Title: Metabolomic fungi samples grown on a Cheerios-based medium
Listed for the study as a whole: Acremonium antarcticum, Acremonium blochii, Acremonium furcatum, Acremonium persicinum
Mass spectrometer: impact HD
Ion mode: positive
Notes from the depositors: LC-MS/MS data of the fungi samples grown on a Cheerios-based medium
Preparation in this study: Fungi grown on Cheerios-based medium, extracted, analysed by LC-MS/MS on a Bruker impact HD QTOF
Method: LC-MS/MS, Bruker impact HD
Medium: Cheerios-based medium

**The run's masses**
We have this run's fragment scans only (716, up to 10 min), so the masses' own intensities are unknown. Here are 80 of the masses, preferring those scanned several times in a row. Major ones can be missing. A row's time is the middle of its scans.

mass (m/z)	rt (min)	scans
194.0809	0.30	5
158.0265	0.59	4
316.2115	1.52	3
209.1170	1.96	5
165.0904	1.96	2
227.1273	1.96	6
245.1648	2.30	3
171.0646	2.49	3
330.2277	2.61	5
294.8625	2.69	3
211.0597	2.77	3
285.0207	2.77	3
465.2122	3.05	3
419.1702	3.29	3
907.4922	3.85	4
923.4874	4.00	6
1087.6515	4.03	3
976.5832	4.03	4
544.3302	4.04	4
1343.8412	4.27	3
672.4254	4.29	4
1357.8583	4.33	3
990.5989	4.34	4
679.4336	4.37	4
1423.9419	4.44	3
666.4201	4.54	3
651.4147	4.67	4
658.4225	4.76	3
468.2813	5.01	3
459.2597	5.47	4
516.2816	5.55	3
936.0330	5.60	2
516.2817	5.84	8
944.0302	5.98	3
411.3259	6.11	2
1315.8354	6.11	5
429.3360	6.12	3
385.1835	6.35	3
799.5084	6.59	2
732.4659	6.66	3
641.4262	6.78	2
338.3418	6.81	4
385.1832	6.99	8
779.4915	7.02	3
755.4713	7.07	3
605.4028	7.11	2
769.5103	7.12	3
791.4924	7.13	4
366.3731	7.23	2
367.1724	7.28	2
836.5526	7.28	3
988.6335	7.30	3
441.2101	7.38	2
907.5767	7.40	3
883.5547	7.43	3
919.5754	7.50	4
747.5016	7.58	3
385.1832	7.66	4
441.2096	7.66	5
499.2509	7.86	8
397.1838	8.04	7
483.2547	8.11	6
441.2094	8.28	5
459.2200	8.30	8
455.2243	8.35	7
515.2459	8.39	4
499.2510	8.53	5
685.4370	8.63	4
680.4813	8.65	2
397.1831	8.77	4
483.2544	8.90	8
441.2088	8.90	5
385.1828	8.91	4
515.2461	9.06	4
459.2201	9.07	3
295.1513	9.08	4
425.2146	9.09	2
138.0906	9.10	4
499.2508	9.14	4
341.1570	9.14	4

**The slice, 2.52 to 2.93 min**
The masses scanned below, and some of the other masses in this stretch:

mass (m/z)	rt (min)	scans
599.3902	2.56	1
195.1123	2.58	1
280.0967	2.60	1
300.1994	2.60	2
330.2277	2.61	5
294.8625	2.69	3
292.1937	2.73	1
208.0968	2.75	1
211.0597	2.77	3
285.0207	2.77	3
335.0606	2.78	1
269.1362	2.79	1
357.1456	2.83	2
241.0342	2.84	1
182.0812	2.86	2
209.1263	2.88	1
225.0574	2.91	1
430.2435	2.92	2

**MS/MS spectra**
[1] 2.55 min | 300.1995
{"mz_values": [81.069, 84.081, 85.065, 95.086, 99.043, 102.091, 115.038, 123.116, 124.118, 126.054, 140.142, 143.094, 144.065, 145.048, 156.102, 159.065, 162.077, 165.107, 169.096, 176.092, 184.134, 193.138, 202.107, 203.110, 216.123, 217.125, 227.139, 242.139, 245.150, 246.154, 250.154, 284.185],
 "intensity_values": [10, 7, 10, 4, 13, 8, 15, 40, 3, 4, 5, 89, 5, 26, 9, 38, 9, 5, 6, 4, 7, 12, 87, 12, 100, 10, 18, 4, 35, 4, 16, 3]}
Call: Best ion formula, uncertain: C12H30NO7+. This spectrum alone may not be enough to confirm it. Confidence 0.61.
Peak assignments: 216.123 = C10H18NO4+ | 202.107 = C9H16NO4+ | 184.134 = C10H18NO2+ | 159.065 = C7H11O4+ | 156.102 = C8H14NO2+ | 145.048 = C6H9O4+ | 123.116 = C9H15+ | 115.038 = C5H7O3+ | 99.043 = C5H7O2+ | 95.086 = C7H11+ | 85.065 = C5H9O+ | 81.069 = C6H9+

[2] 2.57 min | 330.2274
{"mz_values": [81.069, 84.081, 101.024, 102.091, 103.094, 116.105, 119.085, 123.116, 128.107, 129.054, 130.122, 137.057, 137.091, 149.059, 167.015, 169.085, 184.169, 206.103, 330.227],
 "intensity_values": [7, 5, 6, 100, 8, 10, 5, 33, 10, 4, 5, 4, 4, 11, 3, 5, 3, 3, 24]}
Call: Ion C17H32NO5+, likely [M+H]+ of C17H31NO5; structure open. Confidence 0.75.
Structure candidates for C17H31NO5 [M+H]+, most likely first: CCOC(=O)CCC(=O)OC1CC(C)(C)N(CCO)C(C)(C)C1 (in silico), p=0.19 | other, p=0.81
Peak assignments: 330.227 = C17H32NO5+ (precursor) | 169.085 = C9H13O3+ | 149.059 = C9H9O2+ | 130.122 = C7H16NO+ | 129.054 = C6H9O3+ | 128.107 = C7H14NO+ | 123.116 = C9H15+ | 119.085 = C9H11+ | 116.105 = C6H14NO+ | 102.091 = C5H12NO+ | 84.081 = C5H10N+ | 81.069 = C6H9+

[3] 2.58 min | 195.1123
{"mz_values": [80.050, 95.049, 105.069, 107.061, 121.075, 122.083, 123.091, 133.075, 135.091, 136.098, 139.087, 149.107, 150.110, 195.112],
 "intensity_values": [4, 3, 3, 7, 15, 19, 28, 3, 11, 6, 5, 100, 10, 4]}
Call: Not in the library, but it fragments like 2-Hydroxy-N-phenylpropanamide (CC(O)C(=O)Nc1ccccc1) offset by +29.0265 = +CH3N. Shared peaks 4, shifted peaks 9. Ion C10H15N2O2+, neutral C10H14N2O2. The scaffold is a hypothesis.
Peak assignments: 195.112 = C10H15N2O2+ (precursor) | 149.107 = C9H13N2+ | 135.091 = C8H11N2+ | 123.091 = C7H11N2+ | 121.075 = C7H9N2+ | 105.069 = C8H9+

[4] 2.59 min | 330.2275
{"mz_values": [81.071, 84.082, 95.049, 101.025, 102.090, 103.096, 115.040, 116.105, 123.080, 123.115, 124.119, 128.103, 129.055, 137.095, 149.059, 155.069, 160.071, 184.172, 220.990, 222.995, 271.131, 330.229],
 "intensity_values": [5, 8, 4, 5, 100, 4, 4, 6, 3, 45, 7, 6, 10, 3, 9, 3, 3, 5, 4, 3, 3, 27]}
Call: Ion C17H32NO5+, likely [M+H]+ of C17H31NO5; structure open. Confidence 0.76.
Structure candidates for C17H31NO5 [M+H]+, most likely first: CCOC(=O)CCC(=O)OC1CC(C)(C)N(CCO)C(C)(C)C1 (in silico), p=0.19 | other, p=0.81
Peak assignments: 330.229 = C17H32NO5+ (precursor) | 149.059 = C9H9O2+ | 129.055 = C6H9O3+ | 123.115 = C9H15+ | 116.105 = C6H14NO+ | 102.090 = C5H12NO+ | 95.049 = C6H7O+ | 84.082 = C5H10N+ | 81.071 = C6H9+

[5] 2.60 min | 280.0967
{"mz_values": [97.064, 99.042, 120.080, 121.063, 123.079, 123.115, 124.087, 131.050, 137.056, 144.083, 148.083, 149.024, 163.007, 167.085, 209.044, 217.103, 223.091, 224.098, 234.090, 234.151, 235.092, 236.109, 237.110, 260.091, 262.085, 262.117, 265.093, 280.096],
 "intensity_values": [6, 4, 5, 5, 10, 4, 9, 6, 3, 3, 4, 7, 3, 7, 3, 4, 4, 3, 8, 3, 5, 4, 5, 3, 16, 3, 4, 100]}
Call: Ion C17H14NO3+, likely [M+H]+ of C17H13NO3; structure open.

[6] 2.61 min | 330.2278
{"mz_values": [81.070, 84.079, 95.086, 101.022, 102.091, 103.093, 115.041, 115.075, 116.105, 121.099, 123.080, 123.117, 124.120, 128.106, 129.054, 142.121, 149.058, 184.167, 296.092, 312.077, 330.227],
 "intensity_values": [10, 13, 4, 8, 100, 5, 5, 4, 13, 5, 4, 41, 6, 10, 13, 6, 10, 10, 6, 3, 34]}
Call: Ion C17H32NO5+, likely [M+H]+ of C17H31NO5; structure open. Confidence 0.76.
Structure candidates for C17H31NO5 [M+H]+, most likely first: CCOC(=O)CCC(=O)OC1CC(C)(C)N(CCO)C(C)(C)C1 (in silico), p=0.19 | other, p=0.81
Peak assignments: 330.227 = C17H32NO5+ (precursor) | 184.167 = C11H22NO+ | 149.058 = C9H9O2+ | 142.121 = C8H16NO+ | 129.054 = C6H9O3+ | 128.106 = C7H14NO+ | 123.117 = C9H15+ | 123.080 = C8H11O+ | 116.105 = C6H14NO+ | 102.091 = C5H12NO+ | 101.022 = C4H5O3+ | 95.086 = C7H11+ | 84.079 = C5H10N+ | 81.070 = C6H9+

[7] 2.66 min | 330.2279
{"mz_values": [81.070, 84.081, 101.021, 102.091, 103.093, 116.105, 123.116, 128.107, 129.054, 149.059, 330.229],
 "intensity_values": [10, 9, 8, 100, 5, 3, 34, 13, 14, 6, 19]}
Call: Ion C17H32NO5+, likely [M+H]+ of C17H31NO5; structure open. Confidence 0.76.
Structure candidates for C17H31NO5 [M+H]+, most likely first: CCOC(=O)CCC(=O)OC1CC(C)(C)N(CCO)C(C)(C)C1 (in silico), p=0.19 | other, p=0.81
Peak assignments: 330.229 = C17H32NO5+ (precursor) | 149.059 = C9H9O2+ | 129.054 = C6H9O3+ | 128.107 = C7H14NO+ | 123.116 = C9H15+ | 102.091 = C5H12NO+ | 84.081 = C5H10N+ | 81.070 = C6H9+

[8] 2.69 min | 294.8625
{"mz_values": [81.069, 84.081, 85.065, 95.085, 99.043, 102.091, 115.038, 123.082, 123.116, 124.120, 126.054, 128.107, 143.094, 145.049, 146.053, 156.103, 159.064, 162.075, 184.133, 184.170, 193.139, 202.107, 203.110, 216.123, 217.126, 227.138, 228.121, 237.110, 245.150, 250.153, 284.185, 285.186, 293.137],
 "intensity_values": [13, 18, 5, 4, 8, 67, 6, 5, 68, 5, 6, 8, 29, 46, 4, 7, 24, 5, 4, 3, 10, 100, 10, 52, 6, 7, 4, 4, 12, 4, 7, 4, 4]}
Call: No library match. No confident formula. Low-mass fragments fit 84.081 C5H10N+, 81.069 C6H9+.

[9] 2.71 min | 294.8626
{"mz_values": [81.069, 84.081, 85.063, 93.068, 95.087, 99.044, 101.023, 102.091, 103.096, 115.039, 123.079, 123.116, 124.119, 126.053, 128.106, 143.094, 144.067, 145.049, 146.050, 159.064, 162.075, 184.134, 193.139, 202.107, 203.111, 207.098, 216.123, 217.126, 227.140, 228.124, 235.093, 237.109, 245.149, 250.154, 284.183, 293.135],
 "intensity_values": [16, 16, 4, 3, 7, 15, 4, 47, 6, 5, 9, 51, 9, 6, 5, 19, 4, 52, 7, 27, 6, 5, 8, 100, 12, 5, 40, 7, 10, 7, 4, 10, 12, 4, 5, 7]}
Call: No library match. No confident formula. Low-mass fragments fit 84.081 C5H10N+, 81.069 C6H9+.

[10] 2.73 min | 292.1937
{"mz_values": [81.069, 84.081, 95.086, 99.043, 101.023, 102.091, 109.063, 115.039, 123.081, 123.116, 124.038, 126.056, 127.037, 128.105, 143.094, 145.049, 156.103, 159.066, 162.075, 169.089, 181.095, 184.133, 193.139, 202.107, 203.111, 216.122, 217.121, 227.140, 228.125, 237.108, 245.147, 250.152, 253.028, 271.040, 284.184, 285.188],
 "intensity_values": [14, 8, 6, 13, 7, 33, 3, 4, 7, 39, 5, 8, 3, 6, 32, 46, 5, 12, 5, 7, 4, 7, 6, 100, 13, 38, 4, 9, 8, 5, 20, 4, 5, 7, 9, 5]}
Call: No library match. No confident formula. Low-mass fragments fit 126.056 C6H8NO2+, 123.081 C8H11O+, 84.081 C5H10N+, 81.069 C6H9+.

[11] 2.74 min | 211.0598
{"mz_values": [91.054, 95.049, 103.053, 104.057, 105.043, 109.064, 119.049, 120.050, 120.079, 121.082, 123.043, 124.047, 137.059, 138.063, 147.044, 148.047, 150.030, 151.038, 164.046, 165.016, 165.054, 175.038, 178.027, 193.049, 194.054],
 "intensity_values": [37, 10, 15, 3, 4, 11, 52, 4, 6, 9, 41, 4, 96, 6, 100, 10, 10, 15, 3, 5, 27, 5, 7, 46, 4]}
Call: Ion formula C10H11O5+; adduct and structure open. Confidence 1.00. Likely class: Benzene and substituted derivatives.
Peak assignments: 193.049 = C10H9O4+ | 175.038 = C10H7O3+ | 165.054 = C9H9O3+ | 165.016 = C8H5O4+ | 151.038 = C8H7O3+ | 147.044 = C9H7O2+ | 137.059 = C8H9O2+ | 119.049 = C8H7O+ | 109.064 = C7H9O+ | 103.053 = C8H7+ | 95.049 = C6H7O+ | 91.054 = C7H7+

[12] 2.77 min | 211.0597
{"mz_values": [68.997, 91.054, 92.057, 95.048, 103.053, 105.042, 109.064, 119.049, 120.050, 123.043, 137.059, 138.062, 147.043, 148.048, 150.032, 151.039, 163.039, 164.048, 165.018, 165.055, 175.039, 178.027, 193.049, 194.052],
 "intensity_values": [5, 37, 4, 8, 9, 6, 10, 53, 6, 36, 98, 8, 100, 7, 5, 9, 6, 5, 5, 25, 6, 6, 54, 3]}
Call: Ion formula C10H11O5+; adduct and structure open. Confidence 1.00. Likely class: Benzene and substituted derivatives.
Peak assignments: 193.049 = C10H9O4+ | 175.039 = C10H7O3+ | 165.055 = C9H9O3+ | 165.018 = C8H5O4+ | 163.039 = C9H7O3+ | 151.039 = C8H7O3+ | 147.043 = C9H7O2+ | 137.059 = C8H9O2+ | 119.049 = C8H7O+ | 109.064 = C7H9O+ | 103.053 = C8H7+ | 95.048 = C6H7O+ | 91.054 = C7H7+ | 68.997 = C3HO2+

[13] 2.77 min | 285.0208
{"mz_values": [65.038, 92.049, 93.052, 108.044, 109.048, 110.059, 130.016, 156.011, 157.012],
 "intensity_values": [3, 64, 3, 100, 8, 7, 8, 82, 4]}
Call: Sulfachloropyridazine, C10H9ClN4O2S, [M+H]+, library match (level 2). SMILES Nc1ccc(S(=O)(=O)Nc2ccc(Cl)nn2)cc1 Isomers are not excluded. (Benzenoids / Benzene and substituted derivatives).
Peak assignments: 156.011 = C6H6NO2S+ from *S(=O)(=O)c1ccc(N)cc1 | 130.016 = C4H5ClN3+ from *Nc1ccc(Cl)nn1 | 110.059 = C6H8NO+ | 108.044 = C6H6NO+ | 92.049 = C6H6N+ from *c1ccc(N)cc1 | 65.038 = C5H5+

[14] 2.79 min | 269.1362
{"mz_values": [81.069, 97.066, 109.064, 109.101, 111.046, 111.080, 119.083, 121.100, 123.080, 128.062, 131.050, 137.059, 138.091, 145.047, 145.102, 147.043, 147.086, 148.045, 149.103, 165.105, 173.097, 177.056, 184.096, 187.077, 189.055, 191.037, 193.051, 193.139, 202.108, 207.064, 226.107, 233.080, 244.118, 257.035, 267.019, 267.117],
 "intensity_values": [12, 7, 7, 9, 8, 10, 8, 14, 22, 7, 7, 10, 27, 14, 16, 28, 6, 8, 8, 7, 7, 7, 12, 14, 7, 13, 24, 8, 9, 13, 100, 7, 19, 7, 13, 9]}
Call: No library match. No confident formula. Low-mass fragments fit 109.101 C8H13+, 81.069 C6H9+.

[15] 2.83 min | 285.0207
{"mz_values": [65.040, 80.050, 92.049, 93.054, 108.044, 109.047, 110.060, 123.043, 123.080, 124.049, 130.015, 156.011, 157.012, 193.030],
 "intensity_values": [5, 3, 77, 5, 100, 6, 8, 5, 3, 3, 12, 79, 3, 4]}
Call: Neutral formula C10H9ClN4O2S ([M+H]+); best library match Sulfachloropyridazine, SMILES Nc1ccc(S(=O)(=O)Nc2ccc(Cl)nn2)cc1. Class: Benzenoids > Benzene and substituted derivatives.
Peak assignments: 156.011 = C6H6NO2S+ from *S(=O)(=O)c1ccc(N)cc1 | 110.060 = C6H8NO+ | 108.044 = C6H6NO+ | 92.049 = C6H6N+ from *c1ccc(N)cc1 | 80.050 = C5H6N+

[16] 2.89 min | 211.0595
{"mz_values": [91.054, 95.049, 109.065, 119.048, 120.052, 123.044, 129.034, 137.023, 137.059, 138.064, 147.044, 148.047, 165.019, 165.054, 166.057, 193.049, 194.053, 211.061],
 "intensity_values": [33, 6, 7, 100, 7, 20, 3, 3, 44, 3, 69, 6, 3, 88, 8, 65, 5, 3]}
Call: Ion C10H11O5+, likely [M+H]+ of C10H10O5; structure open. Confidence 0.98. Likely class: Benzene and substituted derivatives.
Peak assignments: 211.061 = C10H11O5+ (precursor) | 193.049 = C10H9O4+ | 165.054 = C9H9O3+ | 147.044 = C9H7O2+ | 137.059 = C8H9O2+ | 119.048 = C8H7O+ | 109.065 = C7H9O+ | 95.049 = C6H7O+ | 91.054 = C7H7+

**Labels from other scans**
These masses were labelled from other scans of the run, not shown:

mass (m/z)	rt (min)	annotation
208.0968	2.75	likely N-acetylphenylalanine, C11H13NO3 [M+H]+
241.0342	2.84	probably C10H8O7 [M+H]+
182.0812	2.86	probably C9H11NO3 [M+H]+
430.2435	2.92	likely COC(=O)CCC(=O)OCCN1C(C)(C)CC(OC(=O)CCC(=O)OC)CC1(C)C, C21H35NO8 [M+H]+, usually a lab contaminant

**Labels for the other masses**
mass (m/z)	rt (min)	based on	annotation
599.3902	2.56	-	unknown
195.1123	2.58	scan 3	C10H15N2O2+
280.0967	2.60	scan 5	probably C17H13NO3 [M+H]+
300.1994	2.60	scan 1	tentatively C12H30NO7+
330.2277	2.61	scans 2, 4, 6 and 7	probably C17H31NO5 [M+H]+
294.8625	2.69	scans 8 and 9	unknown
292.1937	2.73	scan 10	unknown
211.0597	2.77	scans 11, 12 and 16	probably C10H10O5 [M+H]+
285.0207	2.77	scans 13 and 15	putatively Sulfachloropyridazine, C10H9ClN4O2S [M+H]+, often an added standard
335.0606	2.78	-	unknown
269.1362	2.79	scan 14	unknown
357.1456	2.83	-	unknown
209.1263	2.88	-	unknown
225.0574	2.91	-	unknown